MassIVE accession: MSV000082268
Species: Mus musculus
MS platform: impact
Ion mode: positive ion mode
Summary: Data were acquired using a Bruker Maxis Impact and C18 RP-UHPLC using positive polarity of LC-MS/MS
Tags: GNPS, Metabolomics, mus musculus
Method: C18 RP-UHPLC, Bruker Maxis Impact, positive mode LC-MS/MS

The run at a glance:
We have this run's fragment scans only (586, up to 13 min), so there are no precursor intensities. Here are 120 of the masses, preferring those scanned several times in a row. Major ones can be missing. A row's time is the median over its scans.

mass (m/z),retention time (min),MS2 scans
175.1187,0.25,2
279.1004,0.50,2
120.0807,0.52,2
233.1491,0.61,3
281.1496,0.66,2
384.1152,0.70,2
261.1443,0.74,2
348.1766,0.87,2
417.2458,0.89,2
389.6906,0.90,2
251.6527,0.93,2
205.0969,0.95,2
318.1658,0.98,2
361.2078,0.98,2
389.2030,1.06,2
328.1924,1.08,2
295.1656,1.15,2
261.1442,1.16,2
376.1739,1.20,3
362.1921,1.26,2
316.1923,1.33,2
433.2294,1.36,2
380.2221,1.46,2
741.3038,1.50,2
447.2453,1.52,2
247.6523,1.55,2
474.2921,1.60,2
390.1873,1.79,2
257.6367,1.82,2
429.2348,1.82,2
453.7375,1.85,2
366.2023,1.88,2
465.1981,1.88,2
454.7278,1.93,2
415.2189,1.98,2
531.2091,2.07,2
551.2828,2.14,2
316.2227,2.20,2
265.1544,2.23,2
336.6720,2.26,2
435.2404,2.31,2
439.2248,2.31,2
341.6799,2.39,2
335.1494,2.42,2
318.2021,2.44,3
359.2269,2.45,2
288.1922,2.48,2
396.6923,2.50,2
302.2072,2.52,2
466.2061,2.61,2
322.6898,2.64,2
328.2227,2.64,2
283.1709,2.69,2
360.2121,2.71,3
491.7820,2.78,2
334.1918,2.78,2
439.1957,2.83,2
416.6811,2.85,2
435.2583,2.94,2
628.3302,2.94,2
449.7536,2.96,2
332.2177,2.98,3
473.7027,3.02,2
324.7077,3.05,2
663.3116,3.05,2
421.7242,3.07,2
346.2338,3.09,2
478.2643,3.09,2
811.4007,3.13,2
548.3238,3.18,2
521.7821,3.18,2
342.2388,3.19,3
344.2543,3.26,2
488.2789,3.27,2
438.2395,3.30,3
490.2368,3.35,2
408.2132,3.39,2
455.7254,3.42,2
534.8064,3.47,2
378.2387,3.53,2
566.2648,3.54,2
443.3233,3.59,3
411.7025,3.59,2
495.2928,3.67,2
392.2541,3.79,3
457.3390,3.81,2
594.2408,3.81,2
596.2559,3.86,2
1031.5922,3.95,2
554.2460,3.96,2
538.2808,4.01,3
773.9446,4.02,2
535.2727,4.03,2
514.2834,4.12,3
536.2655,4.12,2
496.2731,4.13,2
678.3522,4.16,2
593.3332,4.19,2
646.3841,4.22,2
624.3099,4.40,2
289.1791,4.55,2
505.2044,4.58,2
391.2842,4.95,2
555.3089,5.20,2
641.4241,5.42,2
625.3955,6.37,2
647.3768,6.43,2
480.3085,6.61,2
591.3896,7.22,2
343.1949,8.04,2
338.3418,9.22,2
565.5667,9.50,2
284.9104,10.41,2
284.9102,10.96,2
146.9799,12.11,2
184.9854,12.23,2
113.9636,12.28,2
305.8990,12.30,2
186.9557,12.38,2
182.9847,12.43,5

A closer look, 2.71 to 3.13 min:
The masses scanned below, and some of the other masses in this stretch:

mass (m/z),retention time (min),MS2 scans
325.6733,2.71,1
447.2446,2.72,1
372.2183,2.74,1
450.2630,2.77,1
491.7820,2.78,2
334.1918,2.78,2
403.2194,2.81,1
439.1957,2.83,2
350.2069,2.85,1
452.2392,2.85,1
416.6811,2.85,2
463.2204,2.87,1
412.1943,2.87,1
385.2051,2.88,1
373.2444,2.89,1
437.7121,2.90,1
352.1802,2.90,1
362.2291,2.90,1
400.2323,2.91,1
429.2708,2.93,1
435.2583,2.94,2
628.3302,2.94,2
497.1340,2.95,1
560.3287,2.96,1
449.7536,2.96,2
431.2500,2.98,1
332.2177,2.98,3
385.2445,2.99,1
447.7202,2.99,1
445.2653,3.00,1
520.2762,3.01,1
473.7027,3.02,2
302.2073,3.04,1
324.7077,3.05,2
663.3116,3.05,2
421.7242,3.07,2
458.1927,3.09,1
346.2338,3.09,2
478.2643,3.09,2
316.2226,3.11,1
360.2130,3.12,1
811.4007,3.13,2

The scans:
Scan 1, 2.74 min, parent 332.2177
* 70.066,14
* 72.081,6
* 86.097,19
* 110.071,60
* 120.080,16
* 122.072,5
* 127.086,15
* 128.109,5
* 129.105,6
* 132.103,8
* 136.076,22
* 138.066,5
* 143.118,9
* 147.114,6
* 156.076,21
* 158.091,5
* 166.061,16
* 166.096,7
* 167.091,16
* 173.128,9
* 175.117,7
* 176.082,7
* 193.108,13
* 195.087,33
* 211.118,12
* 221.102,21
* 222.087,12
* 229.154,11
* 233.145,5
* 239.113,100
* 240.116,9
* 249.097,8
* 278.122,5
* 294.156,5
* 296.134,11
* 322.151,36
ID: Composition C15H30N3O5+; not identified further. A better scan would help confirm this.

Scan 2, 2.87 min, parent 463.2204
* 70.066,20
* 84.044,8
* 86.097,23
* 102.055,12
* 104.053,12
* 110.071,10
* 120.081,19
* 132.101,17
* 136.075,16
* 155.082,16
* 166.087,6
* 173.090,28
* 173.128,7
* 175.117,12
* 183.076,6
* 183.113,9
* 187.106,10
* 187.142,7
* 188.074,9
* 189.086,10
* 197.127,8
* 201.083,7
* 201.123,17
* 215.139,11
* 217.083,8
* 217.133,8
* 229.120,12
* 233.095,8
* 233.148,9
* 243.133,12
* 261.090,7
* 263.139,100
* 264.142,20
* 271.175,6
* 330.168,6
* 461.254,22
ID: C22H31N4O7+; most likely C22H30N4O7 as [M+H]+. No structure assigned.
Ranked candidates for C22H30N4O7 [M+H]+:
CC(NC(=O)C(N)CCC(=O)O)C(=O)N1CCCC1C(=O)NC(Cc1ccccc1)C(=O)O (in silico) 0.15
CC(N)C(=O)NC(CCC(=O)O)C(=O)N1CCCC1C(=O)NC(Cc1ccccc1)C(=O)O (in silico) 0.03
other 0.82
Peaks:
m/z 263.139 C14H19N2O3+
m/z 243.133 C11H19N2O4+
m/z 233.095 C17H13O+
m/z 229.120 C13H15N3O+•
m/z 217.133 C13H17N2O+
m/z 215.139 C10H19N2O3+
m/z 201.123 C9H17N2O3+
m/z 197.127 C10H17N2O2+
m/z 189.086 C7H13N2O4+
m/z 183.113 C9H15N2O2+
m/z 183.076 C8H11N2O3+
m/z 173.128 C8H17N2O2+
m/z 155.082 C7H11N2O2+
m/z 132.101 C6H14NO2+
m/z 110.071 C5H8N3+
m/z 102.055 C4H8NO2+
m/z 84.044 C4H6NO+
m/z 70.066 C4H8N+

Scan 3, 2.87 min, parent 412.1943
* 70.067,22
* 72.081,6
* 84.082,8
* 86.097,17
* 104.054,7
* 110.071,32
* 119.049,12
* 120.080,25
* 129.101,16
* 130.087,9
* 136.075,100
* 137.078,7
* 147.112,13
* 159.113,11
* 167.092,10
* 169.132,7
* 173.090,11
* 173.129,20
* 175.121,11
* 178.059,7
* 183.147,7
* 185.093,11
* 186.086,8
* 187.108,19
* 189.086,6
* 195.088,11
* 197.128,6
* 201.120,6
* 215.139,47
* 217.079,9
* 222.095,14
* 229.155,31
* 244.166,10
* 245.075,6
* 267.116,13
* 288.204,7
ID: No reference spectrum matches. Formula: undetermined. Low-mass fragments fit 147.112 C6H15N2O2+, 110.071 C5H8N3+, 72.081 C4H10N+. Possible markers: 110.071 (histidine immonium).

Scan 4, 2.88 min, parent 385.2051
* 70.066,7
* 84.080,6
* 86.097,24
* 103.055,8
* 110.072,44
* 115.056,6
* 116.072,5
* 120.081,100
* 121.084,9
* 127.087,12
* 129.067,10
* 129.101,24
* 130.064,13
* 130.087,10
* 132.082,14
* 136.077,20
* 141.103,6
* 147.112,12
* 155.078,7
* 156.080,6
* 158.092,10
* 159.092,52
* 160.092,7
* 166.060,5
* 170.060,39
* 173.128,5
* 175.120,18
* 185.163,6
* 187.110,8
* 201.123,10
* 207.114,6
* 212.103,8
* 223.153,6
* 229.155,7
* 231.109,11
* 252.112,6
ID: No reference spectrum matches. Formula: undetermined. Low-mass fragments fit 158.092 C6H12N3O2+, 156.080 C11H10N+, 127.087 C6H11N2O+, 70.066 C4H8N+.

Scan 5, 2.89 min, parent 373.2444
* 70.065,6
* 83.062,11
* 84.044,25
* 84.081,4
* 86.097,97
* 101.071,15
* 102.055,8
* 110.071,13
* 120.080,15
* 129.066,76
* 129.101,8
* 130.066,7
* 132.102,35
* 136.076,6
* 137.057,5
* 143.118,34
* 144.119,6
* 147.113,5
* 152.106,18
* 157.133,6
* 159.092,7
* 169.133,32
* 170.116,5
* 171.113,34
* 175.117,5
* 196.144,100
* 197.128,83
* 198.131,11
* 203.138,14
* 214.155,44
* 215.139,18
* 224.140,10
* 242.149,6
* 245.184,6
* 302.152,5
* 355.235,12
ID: C17H33N4O5+; most likely C17H32N4O5 as [M+H]+. No structure assigned.
Peaks:
m/z 355.235 C17H31N4O4+ loss of H2O
m/z 242.149 C11H20N3O3+
m/z 224.140 C11H18N3O2+
m/z 215.139 C10H19N2O3+
m/z 214.155 C10H20N3O2+
m/z 203.138 C9H19N2O3+
m/z 197.128 C10H17N2O2+
m/z 196.144 C10H18N3O+
m/z 171.113 C8H15N2O2+
m/z 169.133 C9H17N2O+
m/z 159.092 C10H11N2+
m/z 157.133 C8H17N2O+
m/z 152.106 C7H12N4+•
m/z 147.113 C6H15N2O2+
m/z 143.118 C7H15N2O+
m/z 132.102 C6H14NO2+
m/z 130.066 C9H8N+
m/z 129.066 C5H9N2O2+
m/z 110.071 C5H8N3+
m/z 102.055 C4H8NO2+
m/z 101.071 C4H9N2O+
m/z 86.097 C5H12N+
m/z 84.081 C5H10N+
m/z 84.044 C4H6NO+
m/z 70.065 C4H8N+

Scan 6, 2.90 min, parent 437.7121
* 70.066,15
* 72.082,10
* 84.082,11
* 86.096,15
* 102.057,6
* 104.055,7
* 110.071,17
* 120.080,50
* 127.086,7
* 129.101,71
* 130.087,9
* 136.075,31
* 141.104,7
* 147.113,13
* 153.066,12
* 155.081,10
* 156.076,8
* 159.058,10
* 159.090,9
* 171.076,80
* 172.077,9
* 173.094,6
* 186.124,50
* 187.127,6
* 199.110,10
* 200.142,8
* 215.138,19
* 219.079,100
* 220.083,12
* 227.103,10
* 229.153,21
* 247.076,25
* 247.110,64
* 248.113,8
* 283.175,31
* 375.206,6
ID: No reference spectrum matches. Formula: undetermined. Low-mass fragments fit 171.076 C7H11N2O3+, 156.076 C6H10N3O2+, 153.066 C7H9N2O2+, 130.087 C6H12NO2+, 86.096 C5H12N+. Possible markers: 86.096 (leucine or isoleucine immonium).

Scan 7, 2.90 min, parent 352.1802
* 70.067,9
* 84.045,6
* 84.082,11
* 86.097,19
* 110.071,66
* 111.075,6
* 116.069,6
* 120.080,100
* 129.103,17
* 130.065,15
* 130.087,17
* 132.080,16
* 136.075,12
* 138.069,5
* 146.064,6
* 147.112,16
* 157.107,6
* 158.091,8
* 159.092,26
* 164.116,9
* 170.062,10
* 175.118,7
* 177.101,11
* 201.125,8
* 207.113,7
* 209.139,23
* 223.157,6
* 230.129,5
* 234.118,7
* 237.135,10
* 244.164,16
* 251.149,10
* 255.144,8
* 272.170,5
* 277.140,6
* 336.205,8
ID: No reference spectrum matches. Formula: undetermined. Low-mass fragments fit 157.107 C6H13N4O+, 147.112 C6H15N2O2+, 132.080 C9H10N+, 130.087 C6H12NO2+, 130.065 C9H8N+, 86.097 C5H12N+. Possible markers: 130.065 (indole methylene), 86.097 (leucine or isoleucine immonium).

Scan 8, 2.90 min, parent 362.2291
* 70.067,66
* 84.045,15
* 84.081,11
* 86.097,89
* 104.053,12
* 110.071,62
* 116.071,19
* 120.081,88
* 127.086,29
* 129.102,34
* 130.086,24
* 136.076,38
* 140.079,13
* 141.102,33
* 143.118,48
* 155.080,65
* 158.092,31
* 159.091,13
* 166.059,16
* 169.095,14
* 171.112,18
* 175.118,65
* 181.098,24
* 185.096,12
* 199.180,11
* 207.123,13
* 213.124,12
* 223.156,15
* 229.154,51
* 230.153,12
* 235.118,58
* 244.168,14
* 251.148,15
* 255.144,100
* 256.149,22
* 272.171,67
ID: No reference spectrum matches. Formula: undetermined. Low-mass fragments fit 159.091 C10H11N2+, 158.092 C6H12N3O2+, 143.118 C7H15N2O+, 141.102 C7H13N2O+, 130.086 C6H12NO2+, 86.097 C5H12N+, 84.081 C5H10N+, 84.045 C4H6NO+. Possible markers: 86.097 (leucine or isoleucine immonium).

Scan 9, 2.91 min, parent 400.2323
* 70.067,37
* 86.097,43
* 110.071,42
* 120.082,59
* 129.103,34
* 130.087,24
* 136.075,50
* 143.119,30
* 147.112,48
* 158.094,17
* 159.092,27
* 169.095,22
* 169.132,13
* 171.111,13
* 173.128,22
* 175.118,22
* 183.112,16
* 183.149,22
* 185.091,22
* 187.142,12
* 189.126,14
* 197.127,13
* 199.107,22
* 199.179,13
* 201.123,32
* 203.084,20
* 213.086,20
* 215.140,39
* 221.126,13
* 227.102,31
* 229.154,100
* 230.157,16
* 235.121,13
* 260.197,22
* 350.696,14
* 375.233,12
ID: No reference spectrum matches. Formula: undetermined. Low-mass fragments fit 147.112 C6H15N2O2+, 110.071 C5H8N3+. Possible markers: 110.071 (histidine immonium).

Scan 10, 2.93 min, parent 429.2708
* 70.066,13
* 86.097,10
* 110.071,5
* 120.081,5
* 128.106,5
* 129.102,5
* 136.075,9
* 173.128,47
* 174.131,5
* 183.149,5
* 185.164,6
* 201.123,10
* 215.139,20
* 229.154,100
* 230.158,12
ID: C20H37N4O6+; most likely C20H36N4O6 as [M+H]+. No structure assigned.
Peaks:
m/z 229.154 C11H21N2O3+
m/z 215.139 C10H19N2O3+
m/z 201.123 C9H17N2O3+
m/z 185.164 C10H21N2O+
m/z 183.149 C10H19N2O+
m/z 173.128 C8H17N2O2+
m/z 128.106 C7H14NO+
m/z 110.071 C5H8N3+
m/z 86.097 C5H12N+

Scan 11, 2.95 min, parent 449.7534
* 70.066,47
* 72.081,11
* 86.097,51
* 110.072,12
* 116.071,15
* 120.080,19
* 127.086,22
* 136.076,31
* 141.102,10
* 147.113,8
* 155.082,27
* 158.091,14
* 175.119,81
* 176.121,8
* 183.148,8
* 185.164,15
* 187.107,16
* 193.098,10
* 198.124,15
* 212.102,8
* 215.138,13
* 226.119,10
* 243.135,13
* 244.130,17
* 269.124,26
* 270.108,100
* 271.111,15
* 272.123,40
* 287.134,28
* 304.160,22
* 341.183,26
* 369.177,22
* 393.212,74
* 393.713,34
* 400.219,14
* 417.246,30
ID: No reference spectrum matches. Formula: undetermined. Low-mass fragments fit 158.091 C6H12N3O2+, 147.113 C6H15N2O2+, 116.071 C5H10NO2+, 86.097 C5H12N+, 72.081 C4H10N+. Possible markers: 86.097 (leucine or isoleucine immonium).

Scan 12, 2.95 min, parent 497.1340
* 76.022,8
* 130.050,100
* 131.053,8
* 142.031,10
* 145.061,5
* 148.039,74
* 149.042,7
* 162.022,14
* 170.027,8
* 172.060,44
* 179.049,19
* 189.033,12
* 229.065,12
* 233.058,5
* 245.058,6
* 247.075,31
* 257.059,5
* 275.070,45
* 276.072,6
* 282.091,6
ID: C20H25N4O9S+; most likely C20H24N4O9S as [M+H]+. No structure assigned. Class: Carboxylic acids and derivatives.
Ranked candidates for C20H24N4O9S [M+H]+:
CC(=O)NC(CCC(=O)NC(CSC(=O)c1ccccc1NC=O)C(=O)NCC(=O)O)C(=O)O (in silico) 0.10
other 0.90
Peaks:
m/z 282.091 C12H16N3O3S+
m/z 172.060 C7H10NO4+
m/z 170.027 C7H8NO2S+
m/z 162.022 C5H8NO3S+
m/z 148.039 C8H6NO2+
m/z 145.061 C5H9N2O3+
m/z 142.031 C6H8NOS+
m/z 130.050 C5H8NO3+
m/z 76.022 C2H6NS+

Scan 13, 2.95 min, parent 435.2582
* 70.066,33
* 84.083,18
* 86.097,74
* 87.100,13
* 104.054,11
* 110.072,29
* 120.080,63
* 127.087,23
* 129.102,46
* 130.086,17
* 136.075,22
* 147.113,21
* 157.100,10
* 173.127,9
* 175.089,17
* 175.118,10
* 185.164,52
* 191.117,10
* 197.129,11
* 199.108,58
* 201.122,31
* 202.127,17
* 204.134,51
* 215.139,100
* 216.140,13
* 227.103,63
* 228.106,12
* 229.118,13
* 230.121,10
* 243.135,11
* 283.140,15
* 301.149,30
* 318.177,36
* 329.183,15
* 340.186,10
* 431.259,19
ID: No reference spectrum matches. Formula: undetermined. Low-mass fragments fit 157.100 C12H13+, 147.113 C6H15N2O2+, 86.097 C5H12N+. Possible markers: 86.097 (leucine or isoleucine immonium).

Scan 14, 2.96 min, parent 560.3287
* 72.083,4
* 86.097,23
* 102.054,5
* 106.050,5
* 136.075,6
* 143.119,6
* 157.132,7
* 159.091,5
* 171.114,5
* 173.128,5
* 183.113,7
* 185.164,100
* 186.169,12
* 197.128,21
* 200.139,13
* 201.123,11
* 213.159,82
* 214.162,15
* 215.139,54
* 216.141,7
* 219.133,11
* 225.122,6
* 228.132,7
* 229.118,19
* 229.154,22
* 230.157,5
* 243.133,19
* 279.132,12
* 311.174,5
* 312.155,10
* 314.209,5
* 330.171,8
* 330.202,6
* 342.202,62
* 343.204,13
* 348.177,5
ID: [M+H]+ of C25H45N5O9; a weak lead is CCC(C)C(NC(=O)C(NC(=O)C(CC(C)C)NC(=O)C(N)CCC(=O)O)C(C)C)C(=O)NC(CO)C(=O)O or something close to it.
Peaks:
m/z 348.177 C14H26N3O7+
m/z 342.202 C16H28N3O5+
m/z 330.202 C15H28N3O5+
m/z 312.155 C14H22N3O5+
m/z 243.133 C11H19N2O4+
m/z 229.154 C11H21N2O3+
m/z 229.118 C10H17N2O4+
m/z 219.133 C9H19N2O4+
m/z 215.139 C10H19N2O3+
m/z 213.159 C11H21N2O2+
m/z 201.123 C9H17N2O3+
m/z 200.139 C9H18N3O2+
m/z 197.128 C10H17N2O2+
m/z 185.164 C10H21N2O+
m/z 183.113 C9H15N2O2+
m/z 173.128 C8H17N2O2+
m/z 159.091 C10H11N2+
m/z 143.119 C7H15N2O+
m/z 106.050 C3H8NO3+
m/z 102.054 C4H8NO2+
m/z 86.097 C5H12N+

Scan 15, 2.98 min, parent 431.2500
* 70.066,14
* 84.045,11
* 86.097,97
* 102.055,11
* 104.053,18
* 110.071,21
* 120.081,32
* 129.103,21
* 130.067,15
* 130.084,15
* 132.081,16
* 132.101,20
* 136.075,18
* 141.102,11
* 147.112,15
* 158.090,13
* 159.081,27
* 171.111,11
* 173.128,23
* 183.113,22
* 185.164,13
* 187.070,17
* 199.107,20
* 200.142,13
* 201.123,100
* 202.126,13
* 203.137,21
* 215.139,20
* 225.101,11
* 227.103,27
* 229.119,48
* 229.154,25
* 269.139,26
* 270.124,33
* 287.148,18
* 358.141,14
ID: C19H35N4O7+; most likely C19H34N4O7 as [M+H]+. No structure assigned.
Peaks:
m/z 287.148 C14H23O6+
m/z 270.124 C17H18O3+•
m/z 269.139 C14H21O5+
m/z 229.154 C11H21N2O3+
m/z 227.103 C10H15N2O4+
m/z 225.101 C14H13N2O+
m/z 215.139 C10H19N2O3+
m/z 201.123 C9H17N2O3+
m/z 200.142 C14H18N+
m/z 199.107 C9H15N2O3+
m/z 187.070 C7H11N2O4+
m/z 185.164 C10H21N2O+
m/z 183.113 C9H15N2O2+
m/z 173.128 C8H17N2O2+
m/z 159.081 C11H11O+
m/z 147.112 C6H15N2O2+
m/z 141.102 C7H13N2O+
m/z 132.081 C9H10N+
m/z 110.071 C5H8N3+
m/z 102.055 C4H8NO2+
m/z 86.097 C5H12N+
m/z 84.045 C4H6NO+

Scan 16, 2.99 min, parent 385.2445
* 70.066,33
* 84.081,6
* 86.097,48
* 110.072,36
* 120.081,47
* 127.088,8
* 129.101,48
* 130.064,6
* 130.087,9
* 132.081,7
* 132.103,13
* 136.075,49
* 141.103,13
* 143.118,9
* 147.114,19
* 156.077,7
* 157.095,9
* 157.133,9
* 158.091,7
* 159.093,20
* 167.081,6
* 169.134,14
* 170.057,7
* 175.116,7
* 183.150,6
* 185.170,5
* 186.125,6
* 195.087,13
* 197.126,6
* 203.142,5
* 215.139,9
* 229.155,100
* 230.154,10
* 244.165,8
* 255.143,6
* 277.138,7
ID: Ion formula probably C18H33N4O5+.
Peaks:
m/z 244.165 C11H22N3O3+
m/z 230.154 C15H20NO+
m/z 229.155 C11H21N2O3+
m/z 215.139 C10H19N2O3+
m/z 203.142 C14H19O+
m/z 195.087 C8H11N4O2+
m/z 183.150 C10H19N2O+
m/z 169.134 C9H17N2O+
m/z 167.081 C8H11N2O2+
m/z 158.091 C6H12N3O2+
m/z 157.133 C8H17N2O+
m/z 156.077 C6H10N3O2+
m/z 143.118 C7H15N2O+
m/z 132.081 C9H10N+
m/z 130.087 C6H12NO2+
m/z 110.072 C5H8N3+
m/z 86.097 C5H12N+
m/z 84.081 C5H10N+

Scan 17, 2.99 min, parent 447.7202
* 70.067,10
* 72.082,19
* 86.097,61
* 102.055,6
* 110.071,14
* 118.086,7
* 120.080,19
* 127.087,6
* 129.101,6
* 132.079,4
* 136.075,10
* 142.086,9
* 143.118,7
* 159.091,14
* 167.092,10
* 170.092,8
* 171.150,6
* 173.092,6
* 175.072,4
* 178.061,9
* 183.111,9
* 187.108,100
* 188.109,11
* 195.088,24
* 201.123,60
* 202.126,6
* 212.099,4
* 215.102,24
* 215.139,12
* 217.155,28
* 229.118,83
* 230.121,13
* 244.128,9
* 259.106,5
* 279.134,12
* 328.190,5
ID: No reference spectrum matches. Formula: undetermined. Low-mass fragments fit 171.150 C9H19N2O+, 159.091 C10H11N2+, 127.087 C6H11N2O+, 118.086 C5H12NO2+, 110.071 C5H8N3+, 102.055 C4H8NO2+, 86.097 C5H12N+. Possible markers: 86.097 (leucine or isoleucine immonium).

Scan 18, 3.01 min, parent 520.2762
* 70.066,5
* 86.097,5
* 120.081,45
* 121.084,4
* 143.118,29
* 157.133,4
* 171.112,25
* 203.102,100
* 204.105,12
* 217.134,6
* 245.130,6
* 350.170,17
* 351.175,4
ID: C25H38N5O7+; most likely C25H37N5O7 as [M+H]+. No structure assigned. Class: Polypeptides.
Peaks:
m/z 350.170 C17H24N3O5+
m/z 217.134 C13H17N2O+
m/z 203.102 C8H15N2O4+
m/z 171.112 C8H15N2O2+
m/z 157.133 C8H17N2O+
m/z 143.118 C7H15N2O+
m/z 86.097 C5H12N+

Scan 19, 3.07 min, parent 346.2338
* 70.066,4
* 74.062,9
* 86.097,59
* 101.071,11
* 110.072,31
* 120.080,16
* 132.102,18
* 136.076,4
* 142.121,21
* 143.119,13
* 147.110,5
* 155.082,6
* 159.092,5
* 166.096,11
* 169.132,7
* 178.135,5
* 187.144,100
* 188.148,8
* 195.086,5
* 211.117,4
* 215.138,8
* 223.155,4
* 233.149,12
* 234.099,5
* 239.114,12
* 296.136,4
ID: C16H32N3O5+; most likely C16H31N3O5 as [M+H]+. No structure assigned.
Peaks:
m/z 233.149 C10H21N2O4+
m/z 215.138 C10H19N2O3+
m/z 187.144 C9H19N2O2+
m/z 166.096 C8H12N3O+
m/z 159.092 C10H11N2+
m/z 155.082 C7H11N2O2+
m/z 143.119 C7H15N2O+
m/z 132.102 C6H14NO2+
m/z 110.072 C5H8N3+
m/z 101.071 C4H9N2O+
m/z 86.097 C5H12N+

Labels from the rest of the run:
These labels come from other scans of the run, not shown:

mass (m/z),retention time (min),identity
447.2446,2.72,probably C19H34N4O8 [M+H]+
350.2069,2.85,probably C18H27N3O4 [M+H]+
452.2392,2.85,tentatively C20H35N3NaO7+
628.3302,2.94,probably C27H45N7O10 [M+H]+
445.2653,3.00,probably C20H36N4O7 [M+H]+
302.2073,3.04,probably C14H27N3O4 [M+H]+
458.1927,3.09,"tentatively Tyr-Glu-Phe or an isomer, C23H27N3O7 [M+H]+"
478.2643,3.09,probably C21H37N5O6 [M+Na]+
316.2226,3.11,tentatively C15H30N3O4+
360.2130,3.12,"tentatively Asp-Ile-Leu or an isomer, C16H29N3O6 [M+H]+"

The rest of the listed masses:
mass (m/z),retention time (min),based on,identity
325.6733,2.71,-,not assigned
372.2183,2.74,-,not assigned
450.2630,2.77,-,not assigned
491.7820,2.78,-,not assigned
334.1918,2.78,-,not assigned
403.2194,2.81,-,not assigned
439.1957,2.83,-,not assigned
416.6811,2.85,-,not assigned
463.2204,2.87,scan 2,probably C22H30N4O7 [M+H]+
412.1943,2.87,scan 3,not assigned
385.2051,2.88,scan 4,not assigned
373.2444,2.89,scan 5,probably C17H32N4O5 [M+H]+
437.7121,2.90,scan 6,not assigned
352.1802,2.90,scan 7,not assigned
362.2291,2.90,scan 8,not assigned
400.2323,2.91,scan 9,not assigned
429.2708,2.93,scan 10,probably C20H36N4O6 [M+H]+
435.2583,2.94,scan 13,not assigned
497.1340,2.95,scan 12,probably C20H24N4O9S [M+H]+
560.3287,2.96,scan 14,"tentatively CCC(C)C(NC(=O)C(NC(=O)C(CC(C)C)NC(=O)C(N)CCC(=O)O)C(C)C)C(=O)NC(CO)C(=O)O or an isomer, C25H45N5O9 [M+H]+"
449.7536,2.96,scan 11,not assigned
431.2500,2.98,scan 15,probably C19H34N4O7 [M+H]+
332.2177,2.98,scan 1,probably C15H30N3O5+
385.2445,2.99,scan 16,tentatively C18H33N4O5+
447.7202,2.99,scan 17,not assigned
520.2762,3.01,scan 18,probably C25H37N5O7 [M+H]+
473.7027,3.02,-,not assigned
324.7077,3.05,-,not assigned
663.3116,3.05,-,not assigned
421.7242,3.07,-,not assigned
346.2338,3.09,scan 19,probably C16H31N3O5 [M+H]+
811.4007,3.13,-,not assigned